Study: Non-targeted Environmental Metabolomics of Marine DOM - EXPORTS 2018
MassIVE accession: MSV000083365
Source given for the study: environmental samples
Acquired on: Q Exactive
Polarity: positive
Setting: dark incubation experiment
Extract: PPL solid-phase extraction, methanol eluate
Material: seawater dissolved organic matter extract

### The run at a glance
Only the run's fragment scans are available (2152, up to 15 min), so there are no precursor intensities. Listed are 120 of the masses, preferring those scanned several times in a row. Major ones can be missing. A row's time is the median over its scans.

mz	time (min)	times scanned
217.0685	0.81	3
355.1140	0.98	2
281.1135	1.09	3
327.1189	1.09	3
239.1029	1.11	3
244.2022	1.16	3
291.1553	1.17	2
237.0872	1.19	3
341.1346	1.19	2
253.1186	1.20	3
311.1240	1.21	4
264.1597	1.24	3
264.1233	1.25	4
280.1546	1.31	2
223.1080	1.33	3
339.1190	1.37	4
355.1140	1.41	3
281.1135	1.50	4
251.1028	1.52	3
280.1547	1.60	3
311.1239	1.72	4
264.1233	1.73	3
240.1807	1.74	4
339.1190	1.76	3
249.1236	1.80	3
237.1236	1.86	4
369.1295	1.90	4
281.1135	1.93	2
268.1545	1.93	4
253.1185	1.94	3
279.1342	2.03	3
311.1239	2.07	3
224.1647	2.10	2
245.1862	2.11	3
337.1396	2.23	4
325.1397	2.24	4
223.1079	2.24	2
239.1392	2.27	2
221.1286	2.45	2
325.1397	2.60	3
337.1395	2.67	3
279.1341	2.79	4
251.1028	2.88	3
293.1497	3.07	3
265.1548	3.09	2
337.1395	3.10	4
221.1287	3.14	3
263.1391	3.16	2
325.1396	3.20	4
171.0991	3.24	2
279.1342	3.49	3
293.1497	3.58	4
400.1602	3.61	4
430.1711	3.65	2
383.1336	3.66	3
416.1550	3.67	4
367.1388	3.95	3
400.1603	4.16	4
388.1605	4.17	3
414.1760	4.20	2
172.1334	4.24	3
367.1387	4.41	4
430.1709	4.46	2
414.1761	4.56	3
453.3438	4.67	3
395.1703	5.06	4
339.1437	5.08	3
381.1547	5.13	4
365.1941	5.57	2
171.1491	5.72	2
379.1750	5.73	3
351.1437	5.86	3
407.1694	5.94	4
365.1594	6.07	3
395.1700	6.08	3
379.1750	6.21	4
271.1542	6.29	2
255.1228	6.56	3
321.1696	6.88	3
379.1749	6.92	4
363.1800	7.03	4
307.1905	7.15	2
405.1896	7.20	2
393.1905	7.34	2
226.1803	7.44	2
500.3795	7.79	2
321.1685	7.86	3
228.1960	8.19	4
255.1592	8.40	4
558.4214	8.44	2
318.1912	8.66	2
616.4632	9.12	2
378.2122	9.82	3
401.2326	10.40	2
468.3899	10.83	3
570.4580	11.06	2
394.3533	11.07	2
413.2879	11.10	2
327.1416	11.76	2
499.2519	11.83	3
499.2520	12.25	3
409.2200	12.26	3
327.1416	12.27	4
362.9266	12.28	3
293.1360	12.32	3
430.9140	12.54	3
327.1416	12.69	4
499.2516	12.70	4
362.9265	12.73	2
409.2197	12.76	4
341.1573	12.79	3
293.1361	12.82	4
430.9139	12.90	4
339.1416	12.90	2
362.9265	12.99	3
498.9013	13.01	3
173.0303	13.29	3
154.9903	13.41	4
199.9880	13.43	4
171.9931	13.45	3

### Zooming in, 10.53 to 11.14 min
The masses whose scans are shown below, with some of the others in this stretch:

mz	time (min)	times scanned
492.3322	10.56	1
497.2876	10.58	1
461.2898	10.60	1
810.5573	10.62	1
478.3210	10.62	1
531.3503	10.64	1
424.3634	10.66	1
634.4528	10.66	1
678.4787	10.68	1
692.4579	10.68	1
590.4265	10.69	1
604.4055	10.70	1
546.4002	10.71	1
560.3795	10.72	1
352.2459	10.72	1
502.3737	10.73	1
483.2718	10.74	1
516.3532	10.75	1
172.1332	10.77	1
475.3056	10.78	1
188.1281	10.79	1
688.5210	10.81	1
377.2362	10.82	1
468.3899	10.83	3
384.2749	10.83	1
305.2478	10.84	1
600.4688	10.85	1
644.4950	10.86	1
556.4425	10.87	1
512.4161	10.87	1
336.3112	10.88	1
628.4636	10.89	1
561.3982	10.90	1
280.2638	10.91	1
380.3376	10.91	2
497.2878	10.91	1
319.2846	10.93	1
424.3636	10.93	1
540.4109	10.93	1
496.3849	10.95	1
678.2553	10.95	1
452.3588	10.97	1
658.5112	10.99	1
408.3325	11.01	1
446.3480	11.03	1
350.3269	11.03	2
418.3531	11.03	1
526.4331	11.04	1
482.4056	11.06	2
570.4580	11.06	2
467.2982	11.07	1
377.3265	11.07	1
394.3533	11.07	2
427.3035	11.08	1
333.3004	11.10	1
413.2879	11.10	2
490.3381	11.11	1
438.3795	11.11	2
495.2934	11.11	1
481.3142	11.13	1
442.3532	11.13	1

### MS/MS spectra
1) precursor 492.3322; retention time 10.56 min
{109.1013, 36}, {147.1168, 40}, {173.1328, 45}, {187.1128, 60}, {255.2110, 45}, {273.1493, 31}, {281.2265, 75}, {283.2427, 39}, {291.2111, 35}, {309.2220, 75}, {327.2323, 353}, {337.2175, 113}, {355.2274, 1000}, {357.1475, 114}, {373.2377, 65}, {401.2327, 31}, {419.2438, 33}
Best ion formula, uncertain: C28H46NO6+. Another ion of the same compound would help confirm this.

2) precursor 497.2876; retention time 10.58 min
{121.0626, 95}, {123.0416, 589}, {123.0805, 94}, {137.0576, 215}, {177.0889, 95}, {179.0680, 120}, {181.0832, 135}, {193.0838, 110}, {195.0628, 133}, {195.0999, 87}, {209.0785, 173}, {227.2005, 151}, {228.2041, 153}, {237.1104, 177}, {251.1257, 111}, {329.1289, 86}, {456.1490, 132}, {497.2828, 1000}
Ranked ion formulas (unconfirmed): C28H42NaO6+, score 0.23. Low-mass fragments fit 123.0805 C8H11O+.

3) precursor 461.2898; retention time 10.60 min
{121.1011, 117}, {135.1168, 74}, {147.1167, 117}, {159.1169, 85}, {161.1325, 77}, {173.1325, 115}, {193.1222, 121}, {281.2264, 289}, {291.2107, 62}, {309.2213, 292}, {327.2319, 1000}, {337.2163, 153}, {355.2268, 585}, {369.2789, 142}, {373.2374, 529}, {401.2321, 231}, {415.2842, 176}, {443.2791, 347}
Ion formula C27H41O6+; adduct and structure open.
Assigned peaks:
443.2791 = C27H39O5+ (H2O lost)
415.2842 = C26H39O4+ (CH2O2 lost)
401.2321 = C24H33O5+ (C3H8O lost)
373.2374 = C23H33O4+ (C4H8O2 lost)
369.2789 = C25H37O2+ (C2H4O4 lost)
355.2268 = C23H31O3+ (C4H10O3 lost)
327.2319 = C22H31O2+ (C5H10O4 lost)
309.2213 = C22H29O+ (C5H12O5 lost)
281.2264 = C21H29+ (C6H12O6 lost)
193.1222 = C12H17O2+
173.1325 = C13H17+
161.1325 = C12H17+
159.1169 = C12H15+
147.1167 = C11H15+
135.1168 = C10H15+
121.1011 = C9H13+

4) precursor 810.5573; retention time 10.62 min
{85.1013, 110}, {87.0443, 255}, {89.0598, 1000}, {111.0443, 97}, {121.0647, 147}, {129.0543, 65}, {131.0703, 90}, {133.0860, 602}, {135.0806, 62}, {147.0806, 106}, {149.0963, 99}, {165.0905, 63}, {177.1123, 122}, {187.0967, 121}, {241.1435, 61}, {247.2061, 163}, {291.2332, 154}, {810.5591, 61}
[M+NH4]+ of C41H76O14; a weak lead is CCCCCCCCCc1ccc(OCCOCCOCCOCCOCCOCCOCCOCCOCCOCCOCCOCCOCCO)cc1 or something close to it.
Possible structures for C41H76O14 [M+NH4]+ (probability):
CCCCCCCCCc1ccc(OCCOCCOCCOCCOCCOCCOCCOCCOCCOCCOCCOCCOCCO)cc1 (23%)
CCCCCCC(C)(C)c1ccc(OCCOCCOCCOCCOCCOCCOCCOCCOCCOCCOCCOCCOCCO)cc1 (5%)
CCC(C)CCC(CC)c1ccc(OCCOCCOCCOCCOCCOCCOCCOCCOCCOCCOCCOCCOCCO)cc1 (5%)
CCCCCC(C)(CC)c1ccc(OCCOCCOCCOCCOCCOCCOCCOCCOCCOCCOCCOCCOCCO)cc1 (3%)
not listed (64%)
Assigned peaks:
810.5591 = C41H80NO14+ precursor
247.2061 = C17H27O+
241.1435 = C13H21O4+
187.0967 = C9H15O4+
177.1123 = C8H17O4+
165.0905 = C10H13O2+
149.0963 = C10H13O+
147.0806 = C10H11O+
135.0806 = C9H11O+
133.0860 = C6H13O3+
131.0703 = C6H11O3+
129.0543 = C6H9O3+
121.0647 = C8H9O+
111.0443 = C6H7O2+
89.0598 = C4H9O2+
87.0443 = C4H7O2+
85.1013 = C6H13+

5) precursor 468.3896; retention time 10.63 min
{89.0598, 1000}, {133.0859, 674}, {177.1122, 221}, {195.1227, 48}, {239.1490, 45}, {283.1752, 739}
Likely formula C24H50O7 ([M+NH4]+, ion C24H54NO7+). Class: Organooxygen compounds.
Possible structures for C24H50O7 [M+NH4]+ (probability):
Hexaethylene glycol monododecyl ether, CCCCCCCCCCCCOCCOCCOCCOCCOCCOCCO (38%)
CCCCCCCCCCC(C)OCCOCCOCCOCCOCCOCCO (in silico) (5%)
not listed (57%)
Assigned peaks:
283.1752 = C12H27O7+ (C12H27N lost)
239.1490 = C10H23O6+
195.1227 = C8H19O5+

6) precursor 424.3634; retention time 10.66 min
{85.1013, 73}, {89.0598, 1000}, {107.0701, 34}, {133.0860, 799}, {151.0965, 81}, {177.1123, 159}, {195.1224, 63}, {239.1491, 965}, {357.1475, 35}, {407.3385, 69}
[M+NH4]+ of C22H46O6; probably Laureth-5, CCCCCCCCCCCCOCCOCCOCCOCCOCCO or a near isomer. Class: Organooxygen compounds.
Assigned peaks:
239.1491 = C10H23O6+ (C12H27N lost)
195.1224 = C8H19O5+
151.0965 = C6H15O4+
85.1013 = C6H13+

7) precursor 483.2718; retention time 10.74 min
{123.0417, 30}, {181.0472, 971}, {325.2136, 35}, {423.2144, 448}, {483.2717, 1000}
Ranked ion formulas (unconfirmed): C27H40NaO6+, score 0.24.

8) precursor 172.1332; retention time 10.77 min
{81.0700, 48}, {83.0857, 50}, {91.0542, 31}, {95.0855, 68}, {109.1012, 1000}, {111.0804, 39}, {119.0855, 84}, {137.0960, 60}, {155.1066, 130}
Likely formula C9H14O2 ([M+NH4]+, ion C9H18NO2+).
Assigned peaks:
155.1066 = C9H15O2+ (NH3 lost)
137.0960 = C9H13O+ (H2O + NH3 lost)
119.0855 = C9H11+ (2 H2O + NH3 lost)
109.1012 = C8H13+ (CH5NO2 lost)
95.0855 = C7H11+ (C2H7NO2 lost)
83.0857 = C6H11+ (C3H7NO2 lost)
81.0700 = C6H9+ (C3H9NO2 lost)

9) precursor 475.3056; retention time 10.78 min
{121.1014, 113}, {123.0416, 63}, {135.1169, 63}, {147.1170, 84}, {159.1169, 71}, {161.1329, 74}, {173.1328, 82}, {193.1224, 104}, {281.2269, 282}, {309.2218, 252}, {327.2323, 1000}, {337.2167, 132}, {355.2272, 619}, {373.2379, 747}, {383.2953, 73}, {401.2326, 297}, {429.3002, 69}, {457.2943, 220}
Ion formula C28H43O6+; adduct and structure open. Class: Prenol lipids.
Assigned peaks:
457.2943 = C28H41O5+ (H2O lost)
429.3002 = C27H41O4+ (CH2O2 lost)
401.2326 = C24H33O5+ (C4H10O lost)
383.2953 = C26H39O2+ (C2H4O4 lost)
373.2379 = C23H33O4+ (C5H10O2 lost)
355.2272 = C23H31O3+ (C5H12O3 lost)
327.2323 = C22H31O2+ (C6H12O4 lost)
309.2218 = C22H29O+ (C6H14O5 lost)
281.2269 = C21H29+ (C7H14O6 lost)
193.1224 = C12H17O2+
173.1328 = C13H17+
161.1329 = C12H17+
159.1169 = C12H15+
147.1170 = C11H15+
135.1169 = C10H15+
121.1014 = C9H13+

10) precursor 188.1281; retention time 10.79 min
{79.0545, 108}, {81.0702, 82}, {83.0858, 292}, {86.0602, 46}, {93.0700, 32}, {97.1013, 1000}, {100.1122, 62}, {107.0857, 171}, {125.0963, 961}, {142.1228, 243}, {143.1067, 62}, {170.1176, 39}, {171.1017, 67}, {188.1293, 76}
Ion formula C9H18NO3+; adduct and structure open.
Assigned peaks:
188.1293 = C9H18NO3+ precursor
171.1017 = C9H15O3+ (NH3 lost)
143.1067 = C8H15O2+ (CH3NO lost)
142.1228 = C8H16NO+ (CH2O2 lost)
125.0963 = C8H13O+ (CH5NO2 lost)
107.0857 = C8H11+
100.1122 = C6H14N+ (C3H4O3 lost)
97.1013 = C7H13+ (C2H5NO3 lost)
86.0602 = C4H8NO+ (C5H10O2 lost)
83.0858 = C6H11+ (C3H7NO3 lost)
81.0702 = C6H9+ (C3H9NO3 lost)
79.0545 = C6H7+

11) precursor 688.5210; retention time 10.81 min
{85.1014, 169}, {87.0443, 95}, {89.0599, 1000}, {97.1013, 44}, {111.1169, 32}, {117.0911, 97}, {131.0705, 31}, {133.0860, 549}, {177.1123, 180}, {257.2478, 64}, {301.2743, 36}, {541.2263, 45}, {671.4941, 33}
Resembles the [M+NH4]+ spectrum of Polidocanol (CCCCCCCCCCCCOCCOCCOCCOCCOCCOCCOCCOCCOCCO, m/z 600.4681); the precursor differs by +C4H8O2. So [M+NH4]+ of C34H70O12. The link is tentative.
Assigned peaks:
671.4941 = C34H71O12+ (NH3 lost)
301.2743 = C18H37O3+
257.2478 = C16H33O2+
177.1123 = C8H17O4+
133.0860 = C6H13O3+
131.0705 = C6H11O3+
117.0911 = C6H13O2+
111.1169 = C8H15+
97.1013 = C7H13+
89.0599 = C4H9O2+
87.0443 = C4H7O2+
85.1014 = C6H13+

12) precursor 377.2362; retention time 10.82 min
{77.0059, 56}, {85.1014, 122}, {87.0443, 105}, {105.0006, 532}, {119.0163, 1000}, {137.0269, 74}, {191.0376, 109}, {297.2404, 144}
Likely formula C19H36O5S ([M+H]+, ion C19H37O5S+). Class: Carboxylic acids and derivatives.
Assigned peaks:
191.0376 = C7H11O4S+ (C12H26O lost)
137.0269 = C4H9O3S+
119.0163 = C4H7O2S+
105.0006 = C3H5O2S+
87.0443 = C4H7O2+
85.1014 = C6H13+
77.0059 = C2H5OS+

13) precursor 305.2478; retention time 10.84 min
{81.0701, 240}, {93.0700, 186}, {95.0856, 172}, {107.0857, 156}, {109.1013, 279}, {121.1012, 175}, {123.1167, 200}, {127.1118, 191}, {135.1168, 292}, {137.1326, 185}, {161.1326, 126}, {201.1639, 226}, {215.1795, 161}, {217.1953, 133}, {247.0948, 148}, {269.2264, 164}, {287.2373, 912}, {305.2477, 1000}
Ion formula C20H33O2+; adduct and structure open.
Assigned peaks:
305.2477 = C20H33O2+ precursor
287.2373 = C20H31O+ (H2O lost)
269.2264 = C20H29+ (2 H2O lost)
217.1953 = C16H25+ (C4H8O2 lost)
215.1795 = C16H23+ (C4H10O2 lost)
201.1639 = C15H21+ (C5H12O2 lost)
161.1326 = C12H17+ (C8H16O2 lost)
137.1326 = C10H17+ (C10H16O2 lost)
135.1168 = C10H15+ (C10H18O2 lost)
127.1118 = C8H15O+ (C12H18O lost)
123.1167 = C9H15+ (C11H18O2 lost)
121.1012 = C9H13+ (C11H20O2 lost)
109.1013 = C8H13+ (C12H20O2 lost)
107.0857 = C8H11+ (C12H22O2 lost)
95.0856 = C7H11+
93.0700 = C7H9+
81.0701 = C6H9+

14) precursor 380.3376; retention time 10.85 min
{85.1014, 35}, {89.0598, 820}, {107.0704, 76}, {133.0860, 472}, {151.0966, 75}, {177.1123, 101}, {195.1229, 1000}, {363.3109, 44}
[M+NH4]+ of C20H42O5; a weak lead is 3,6,9,12-Tetraoxatetracosan-1-ol, CCCCCCCCCCCCOCCOCCOCCOCCO or something close to it. Class: Organooxygen compounds.
Assigned peaks:
363.3109 = C20H43O5+ (NH3 lost)
195.1229 = C8H19O5+ (C12H27N lost)
151.0966 = C6H15O4+
107.0704 = C4H11O3+

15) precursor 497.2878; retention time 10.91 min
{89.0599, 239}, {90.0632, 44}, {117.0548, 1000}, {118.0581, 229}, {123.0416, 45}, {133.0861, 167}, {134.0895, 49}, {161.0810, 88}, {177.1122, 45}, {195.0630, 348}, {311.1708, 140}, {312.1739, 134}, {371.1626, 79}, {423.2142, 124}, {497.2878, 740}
Low-mass fragments fit 161.0810 C7H13O4+, 133.0861 C6H13O3+, 117.0548 C5H9O3+, 89.0599 C4H9O2+. Commonly read as 133.0861 (polyethylene glycol unit), 89.0599 (polyethylene glycol unit), though other structures fit.

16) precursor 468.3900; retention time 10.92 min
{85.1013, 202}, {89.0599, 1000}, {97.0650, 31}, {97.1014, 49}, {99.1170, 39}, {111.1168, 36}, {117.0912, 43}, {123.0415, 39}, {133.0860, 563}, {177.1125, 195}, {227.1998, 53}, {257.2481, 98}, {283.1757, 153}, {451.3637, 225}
Likely formula C24H50O7 ([M+NH4]+, ion C24H54NO7+). Class: Organooxygen compounds.
Possible structures for C24H50O7 [M+NH4]+ (probability):
Hexaethylene glycol monododecyl ether, CCCCCCCCCCCCOCCOCCOCCOCCOCCOCCO (38%)
CCCCCCCCCCC(C)OCCOCCOCCOCCOCCOCCO (in silico) (5%)
not listed (57%)
Assigned peaks:
451.3637 = C24H51O7+ (NH3 lost)
283.1757 = C12H27O7+ (C12H27N lost)
257.2481 = C16H33O2+
227.1998 = C14H27O2+
117.0912 = C6H13O2+
97.1014 = C7H13+
85.1013 = C6H13+

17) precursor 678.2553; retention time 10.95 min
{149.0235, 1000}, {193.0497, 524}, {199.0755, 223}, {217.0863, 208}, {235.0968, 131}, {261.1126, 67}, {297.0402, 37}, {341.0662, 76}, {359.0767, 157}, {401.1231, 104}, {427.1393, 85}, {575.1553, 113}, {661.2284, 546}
Likely formula C36H36O12 ([M+NH4]+, ion C36H40NO12+).
Possible structures for C36H36O12 [M+NH4]+ (probability):
CC1(C)COC(=O)c2ccc(cc2)C(=O)OCCOC(=O)c2ccc(cc2)C(=O)OCC(C)(C)COC(=O)c2ccc(cc2)C(=O)OC1 (in silico) (6%)
CC1(C)COC(=O)c2cccc(c2)C(=O)OCCOC(=O)c2cccc(c2)C(=O)OCC(C)(C)COC(=O)c2cccc(c2)C(=O)OC1 (in silico) (5%)
not listed (89%)
Assigned peaks:
661.2284 = C36H37O12+ (NH3 lost)
575.1553 = C31H27O11+ (C5H13NO lost)
427.1393 = C23H23O8+
401.1231 = C21H21O8+
359.0767 = C18H15O8+
341.0662 = C18H13O7+
261.1126 = C15H17O4+
235.0968 = C13H15O4+
217.0863 = C13H13O3+
199.0755 = C13H11O2+
193.0497 = C10H9O4+
149.0235 = C8H5O3+

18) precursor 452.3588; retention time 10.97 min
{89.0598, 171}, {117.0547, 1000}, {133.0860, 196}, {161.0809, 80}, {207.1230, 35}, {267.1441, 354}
Likely formula C23H46O7 ([M+NH4]+, ion C23H50NO7+). Class: Carboxylic acids and derivatives.
Possible structures for C23H46O7 [M+NH4]+ (probability):
CCCCCCCCCCCCOCCOCCOCCOCCOCC(=O)OC (18%)
not listed (82%)
Assigned peaks:
267.1441 = C11H23O7+ (C12H27N lost)
161.0809 = C7H13O4+
133.0860 = C6H13O3+
117.0547 = C5H9O3+
89.0598 = C4H9O2+

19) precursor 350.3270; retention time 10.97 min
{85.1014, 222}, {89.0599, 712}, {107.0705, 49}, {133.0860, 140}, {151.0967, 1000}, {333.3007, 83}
[M+NH4]+ of C19H40O4; a weak lead is 2-[2-(2-tridecoxyethoxy)ethoxy]ethanol, CCCCCCCCCCCCCOCCOCCOCCO or something close to it. Class: Organooxygen compounds.
Assigned peaks:
333.3007 = C19H41O4+ (NH3 lost)
151.0967 = C6H15O4+ (C13H29N lost)
107.0705 = C4H11O3+
85.1014 = C6H13+

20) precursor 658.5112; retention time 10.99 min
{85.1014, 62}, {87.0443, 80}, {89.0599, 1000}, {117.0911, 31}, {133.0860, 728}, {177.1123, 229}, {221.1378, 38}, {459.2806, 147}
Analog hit: Polidocanol | CCCCCCCCCCCCOCCOCCOCCOCCOCCOCCOCCOCCOCCO | [M+NH4]+ | delta +58.0419 | +C3H6O. So [M+NH4]+ of C33H68O11. The scaffold is a hypothesis.
Assigned peaks:
221.1378 = C10H21O5+
177.1123 = C8H17O4+
133.0860 = C6H13O3+
117.0911 = C6H13O2+
89.0599 = C4H9O2+
87.0443 = C4H7O2+
85.1014 = C6H13+

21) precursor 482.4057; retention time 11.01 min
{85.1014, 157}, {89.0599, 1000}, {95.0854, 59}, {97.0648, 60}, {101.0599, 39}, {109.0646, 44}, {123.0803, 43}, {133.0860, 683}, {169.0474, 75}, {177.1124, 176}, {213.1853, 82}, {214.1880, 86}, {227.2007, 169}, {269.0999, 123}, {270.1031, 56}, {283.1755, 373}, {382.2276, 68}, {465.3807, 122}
Likely formula C25H52O7 ([M+NH4]+, ion C25H56NO7+).
Possible structures for C25H52O7 [M+NH4]+ (probability):
CCCCCCCCCCCCCOCCOCCOCCOCCOCCOCCO (13%)
CCCCCCCCCCCC(C)OCCOCCOCCOCCOCCOCCO (in silico) (7%)
not listed (80%)
Assigned peaks:
283.1755 = C12H27O7+ (C13H29N lost)
227.2007 = C14H27O2+
213.1853 = C13H25O2+
123.0803 = C8H11O+
109.0646 = C7H9O+
97.0648 = C6H9O+
95.0854 = C7H11+
85.1014 = C6H13+

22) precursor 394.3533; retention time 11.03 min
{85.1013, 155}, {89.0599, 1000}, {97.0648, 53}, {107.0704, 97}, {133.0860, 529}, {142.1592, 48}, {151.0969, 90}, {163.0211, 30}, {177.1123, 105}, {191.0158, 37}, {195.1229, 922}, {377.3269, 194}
Likely formula C21H44O5 ([M+NH4]+, ion C21H48NO5+). Class: Organooxygen compounds.
Possible structures for C21H44O5 [M+NH4]+ (probability):
2-[2-[2-(2-tridecoxyethoxy)ethoxy]ethoxy]ethanol, CCCCCCCCCCCCCOCCOCCOCCOCCO (13%)
2-[2-[2-(2-tridecan-7-yloxyethoxy)ethoxy]ethoxy]ethanol, CCCCCCC(CCCCCC)OCCOCCOCCOCCO (6%)
CCCCCCCCCCCC(C)OCCOCCOCCOCCO (in silico) (4%)
not listed (77%)
Assigned peaks:
377.3269 = C21H45O5+ (NH3 lost)
195.1229 = C8H19O5+ (C13H29N lost)
151.0969 = C6H15O4+
107.0704 = C4H11O3+
97.0648 = C6H9O+
85.1013 = C6H13+

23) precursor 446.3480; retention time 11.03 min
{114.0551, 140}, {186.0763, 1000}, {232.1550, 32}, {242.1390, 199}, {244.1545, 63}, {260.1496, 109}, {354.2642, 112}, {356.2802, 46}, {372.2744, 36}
Best ion formula, uncertain: C24H48NO6+.
Assigned peaks:
356.2802 = C20H38NO4+ (C4H10O2 lost)
260.1496 = C12H22NO5+ (C12H26O lost)
244.1545 = C12H22NO4+
242.1390 = C12H20NO4+
186.0763 = C8H12NO4+
114.0551 = C5H8NO2+

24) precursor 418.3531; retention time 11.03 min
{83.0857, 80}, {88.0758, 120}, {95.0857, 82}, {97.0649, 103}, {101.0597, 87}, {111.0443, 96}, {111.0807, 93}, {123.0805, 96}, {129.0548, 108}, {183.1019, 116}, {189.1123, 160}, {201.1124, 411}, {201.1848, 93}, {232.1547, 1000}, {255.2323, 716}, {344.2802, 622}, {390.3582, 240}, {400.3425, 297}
Best ion formula, uncertain: C23H48NO5+.
Assigned peaks:
400.3425 = C23H46NO4+ (H2O lost)
390.3582 = C22H48NO4+ (CO lost)
344.2802 = C19H38NO4+ (C4H10O lost)
255.2323 = C16H31O2+ (C7H17NO3 lost)
232.1547 = C11H22NO4+ (C12H26O lost)
201.1848 = C12H25O2+
201.1124 = C10H17O4+
189.1123 = C9H17O4+
183.1019 = C10H15O3+
129.0548 = C6H9O3+
123.0805 = C8H11O+
111.0807 = C7H11O+
111.0443 = C6H7O2+
101.0597 = C5H9O2+
97.0649 = C6H9O+
95.0857 = C7H11+
88.0758 = C4H10NO+
83.0857 = C6H11+

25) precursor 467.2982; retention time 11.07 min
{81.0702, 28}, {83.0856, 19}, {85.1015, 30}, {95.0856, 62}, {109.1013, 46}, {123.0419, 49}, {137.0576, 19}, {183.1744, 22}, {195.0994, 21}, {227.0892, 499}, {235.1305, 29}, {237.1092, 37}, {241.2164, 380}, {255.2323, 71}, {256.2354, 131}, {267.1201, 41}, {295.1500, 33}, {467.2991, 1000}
Ranked ion formulas (unconfirmed): C24H44NaO7+, score 0.22. Low-mass fragments fit 109.1013 C8H13+, 95.0856 C7H11+, 85.1015 C6H13+, 81.0702 C6H9+.

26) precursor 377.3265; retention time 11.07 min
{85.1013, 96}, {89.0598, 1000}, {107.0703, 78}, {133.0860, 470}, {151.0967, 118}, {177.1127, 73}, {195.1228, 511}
Appears at about the same time as scan 22, and the two masses fit one molecule, C21H44O5, as [M+NH4]+ there and [M+H]+ here. [M+H]+ of C21H44O5; a weak lead is 2-[2-[2-(2-tridecoxyethoxy)ethoxy]ethoxy]ethanol, CCCCCCCCCCCCCOCCOCCOCCOCCO or something close to it. Class: Organooxygen compounds.
Assigned peaks:
195.1228 = C8H19O5+ (C13H26 lost)
151.0967 = C6H15O4+
107.0703 = C4H11O3+
85.1013 = C6H13+

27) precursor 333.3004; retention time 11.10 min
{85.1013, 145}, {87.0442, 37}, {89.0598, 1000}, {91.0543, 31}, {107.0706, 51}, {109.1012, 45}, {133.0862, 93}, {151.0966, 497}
Appears at about the same time as scan 19, and the two masses fit one molecule, C19H40O4, as [M+NH4]+ there and [M+H]+ here. [M+H]+ of C19H40O4; a weak lead is 2-[2-(2-tridecoxyethoxy)ethoxy]ethanol, CCCCCCCCCCCCCOCCOCCOCCO or something close to it. Class: Organooxygen compounds.
Assigned peaks:
151.0966 = C6H15O4+ (C13H26 lost)
109.1012 = C8H13+
107.0706 = C4H11O3+
85.1013 = C6H13+

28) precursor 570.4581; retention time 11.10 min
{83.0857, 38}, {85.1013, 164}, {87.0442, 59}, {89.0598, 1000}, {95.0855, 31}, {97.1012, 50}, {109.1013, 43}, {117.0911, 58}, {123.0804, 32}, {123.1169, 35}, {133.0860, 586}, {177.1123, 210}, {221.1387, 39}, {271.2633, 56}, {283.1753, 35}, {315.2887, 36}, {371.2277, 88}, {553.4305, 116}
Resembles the [M+NH4]+ spectrum of Polidocanol (CCCCCCCCCCCCOCCOCCOCCOCCOCCOCCOCCOCCOCCO, m/z 600.4681); the precursor differs by -CH2O. So [M+NH4]+ of C29H60O9. The scaffold is a hypothesis.
Assigned peaks:
553.4305 = C29H61O9+ (NH3 lost)
371.2277 = C16H35O9+ (C13H29N lost)
283.1753 = C12H27O7+
271.2633 = C17H35O2+
221.1387 = C10H21O5+
177.1123 = C8H17O4+
133.0860 = C6H13O3+
117.0911 = C6H13O2+
97.1012 = C7H13+
89.0598 = C4H9O2+
87.0442 = C4H7O2+
85.1013 = C6H13+
83.0857 = C6H11+

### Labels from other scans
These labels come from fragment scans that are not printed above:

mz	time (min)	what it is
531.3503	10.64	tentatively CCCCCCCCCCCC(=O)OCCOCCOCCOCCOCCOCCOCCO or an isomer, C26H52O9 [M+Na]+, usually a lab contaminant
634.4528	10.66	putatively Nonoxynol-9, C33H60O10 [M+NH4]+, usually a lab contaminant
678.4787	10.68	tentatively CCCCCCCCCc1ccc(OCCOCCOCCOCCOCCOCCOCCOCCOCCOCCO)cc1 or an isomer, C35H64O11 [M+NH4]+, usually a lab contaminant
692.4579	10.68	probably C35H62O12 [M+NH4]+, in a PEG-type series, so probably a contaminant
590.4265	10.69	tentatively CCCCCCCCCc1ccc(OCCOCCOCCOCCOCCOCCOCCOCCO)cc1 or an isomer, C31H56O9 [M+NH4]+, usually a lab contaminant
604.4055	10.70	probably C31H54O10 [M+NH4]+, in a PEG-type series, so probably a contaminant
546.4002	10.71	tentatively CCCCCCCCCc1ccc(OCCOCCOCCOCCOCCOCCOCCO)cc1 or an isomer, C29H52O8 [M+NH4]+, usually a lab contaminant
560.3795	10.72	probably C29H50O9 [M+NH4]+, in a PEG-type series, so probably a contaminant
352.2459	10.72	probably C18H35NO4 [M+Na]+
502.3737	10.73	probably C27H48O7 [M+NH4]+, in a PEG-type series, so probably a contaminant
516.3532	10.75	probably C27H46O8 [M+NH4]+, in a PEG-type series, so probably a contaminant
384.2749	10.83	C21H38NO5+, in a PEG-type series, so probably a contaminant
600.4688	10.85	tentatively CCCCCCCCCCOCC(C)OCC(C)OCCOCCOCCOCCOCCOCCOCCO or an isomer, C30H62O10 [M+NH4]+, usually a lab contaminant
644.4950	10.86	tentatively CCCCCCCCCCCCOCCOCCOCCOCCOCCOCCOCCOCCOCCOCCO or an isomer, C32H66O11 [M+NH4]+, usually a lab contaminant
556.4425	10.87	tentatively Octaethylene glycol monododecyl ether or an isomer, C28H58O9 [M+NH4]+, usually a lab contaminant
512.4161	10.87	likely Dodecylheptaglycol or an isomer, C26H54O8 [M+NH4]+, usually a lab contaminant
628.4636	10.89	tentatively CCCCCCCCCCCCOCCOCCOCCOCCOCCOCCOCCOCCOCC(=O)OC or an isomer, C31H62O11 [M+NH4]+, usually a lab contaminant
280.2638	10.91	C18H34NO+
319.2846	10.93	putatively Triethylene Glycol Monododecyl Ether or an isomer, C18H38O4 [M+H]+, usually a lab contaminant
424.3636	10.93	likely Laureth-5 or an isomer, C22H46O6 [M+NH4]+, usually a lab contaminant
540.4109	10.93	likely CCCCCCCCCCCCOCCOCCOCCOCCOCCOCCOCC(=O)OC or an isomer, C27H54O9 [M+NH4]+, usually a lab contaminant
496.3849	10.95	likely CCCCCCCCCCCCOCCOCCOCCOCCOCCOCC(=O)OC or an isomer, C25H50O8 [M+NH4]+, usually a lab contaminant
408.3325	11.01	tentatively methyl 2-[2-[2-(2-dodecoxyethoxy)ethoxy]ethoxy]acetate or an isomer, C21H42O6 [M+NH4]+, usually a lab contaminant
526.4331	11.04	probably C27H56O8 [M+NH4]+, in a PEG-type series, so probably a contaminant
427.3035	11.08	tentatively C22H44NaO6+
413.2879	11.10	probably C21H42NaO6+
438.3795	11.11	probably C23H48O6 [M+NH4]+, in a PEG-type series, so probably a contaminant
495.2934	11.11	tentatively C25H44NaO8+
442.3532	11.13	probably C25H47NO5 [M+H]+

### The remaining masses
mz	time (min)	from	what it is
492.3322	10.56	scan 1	tentatively C28H46NO6+
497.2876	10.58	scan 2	unlabelled
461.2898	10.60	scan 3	C27H41O6+
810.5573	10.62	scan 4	tentatively CCCCCCCCCc1ccc(OCCOCCOCCOCCOCCOCCOCCOCCOCCOCCOCCOCCOCCO)cc1 or an isomer, C41H76O14 [M+NH4]+, usually a lab contaminant
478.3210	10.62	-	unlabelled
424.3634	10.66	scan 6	likely Laureth-5 or an isomer, C22H46O6 [M+NH4]+, usually a lab contaminant
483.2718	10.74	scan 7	unlabelled
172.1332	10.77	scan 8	probably C9H14O2 [M+NH4]+
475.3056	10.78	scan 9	C28H43O6+
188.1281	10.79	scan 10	C9H18NO3+
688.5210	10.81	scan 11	probably C34H70O12 [M+NH4]+, in a PEG-type series, so probably a contaminant
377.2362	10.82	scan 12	probably C19H36O5S [M+H]+
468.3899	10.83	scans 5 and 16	probably C24H50O7 [M+NH4]+, in a PEG-type series, so probably a contaminant
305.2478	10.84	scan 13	C20H33O2+
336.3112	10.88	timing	probably [M+NH4]+ of the molecule that gives 319.2846 (putatively Triethylene Glycol Monododecyl Ether or an isomer), usually a lab contaminant
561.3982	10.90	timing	probably [M+Na]+ of the molecule that gives 556.4425 (tentatively Octaethylene glycol monododecyl ether or an isomer), usually a lab contaminant
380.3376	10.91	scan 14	tentatively 3,6,9,12-Tetraoxatetracosan-1-ol or an isomer, C20H42O5 [M+NH4]+, usually a lab contaminant
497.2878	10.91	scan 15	unlabelled
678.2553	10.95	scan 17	probably C36H36O12 [M+NH4]+
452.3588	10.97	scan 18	probably C23H46O7 [M+NH4]+, in a PEG-type series, so probably a contaminant
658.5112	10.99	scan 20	probably C33H68O11 [M+NH4]+
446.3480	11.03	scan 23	tentatively C24H48NO6+
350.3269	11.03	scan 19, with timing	probably [M+NH4]+ of the molecule that gives 333.3004 (tentatively 2-[2-(2-tridecoxyethoxy)ethoxy]ethanol or an isomer), usually a lab contaminant
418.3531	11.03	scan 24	tentatively C23H48NO5+
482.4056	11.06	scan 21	probably C25H52O7 [M+NH4]+, in a PEG-type series, so probably a contaminant
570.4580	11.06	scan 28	probably C29H60O9 [M+NH4]+, in a PEG-type series, so probably a contaminant
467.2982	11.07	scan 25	unlabelled
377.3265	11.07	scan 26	tentatively 2-[2-[2-(2-tridecoxyethoxy)ethoxy]ethoxy]ethanol or an isomer, C21H44O5 [M+H]+, usually a lab contaminant
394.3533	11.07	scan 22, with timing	probably [M+NH4]+ of the molecule that gives 377.3265 (C21H44O5), usually a lab contaminant
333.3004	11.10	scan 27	tentatively 2-[2-(2-tridecoxyethoxy)ethoxy]ethanol or an isomer, C19H40O4 [M+H]+, usually a lab contaminant
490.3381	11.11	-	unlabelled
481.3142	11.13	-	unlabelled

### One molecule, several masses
- At 10.87 min, 2 masses probably come from one molecule, tentatively Octaethylene glycol monododecyl ether or an isomer (C28H58O9), usually a lab contaminant: 556.4425 [M+NH4]+ and 561.3982 [M+Na]+.
- At 10.93 min, 2 masses probably come from one molecule, putatively Triethylene Glycol Monododecyl Ether or an isomer (C18H38O4), usually a lab contaminant: 319.2846 [M+H]+ and 336.3112 [M+NH4]+.
- At 11.07 min, 2 masses probably come from one molecule, tentatively 2-[2-[2-(2-tridecoxyethoxy)ethoxy]ethoxy]ethanol or an isomer (C21H44O5), usually a lab contaminant: 377.3265 [M+H]+ and 394.3533 [M+NH4]+.
- At 11.10 min, 2 masses probably come from one molecule, tentatively 2-[2-(2-tridecoxyethoxy)ethoxy]ethanol or an isomer (C19H40O4), usually a lab contaminant: 333.3004 [M+H]+ and 350.3269 [M+NH4]+.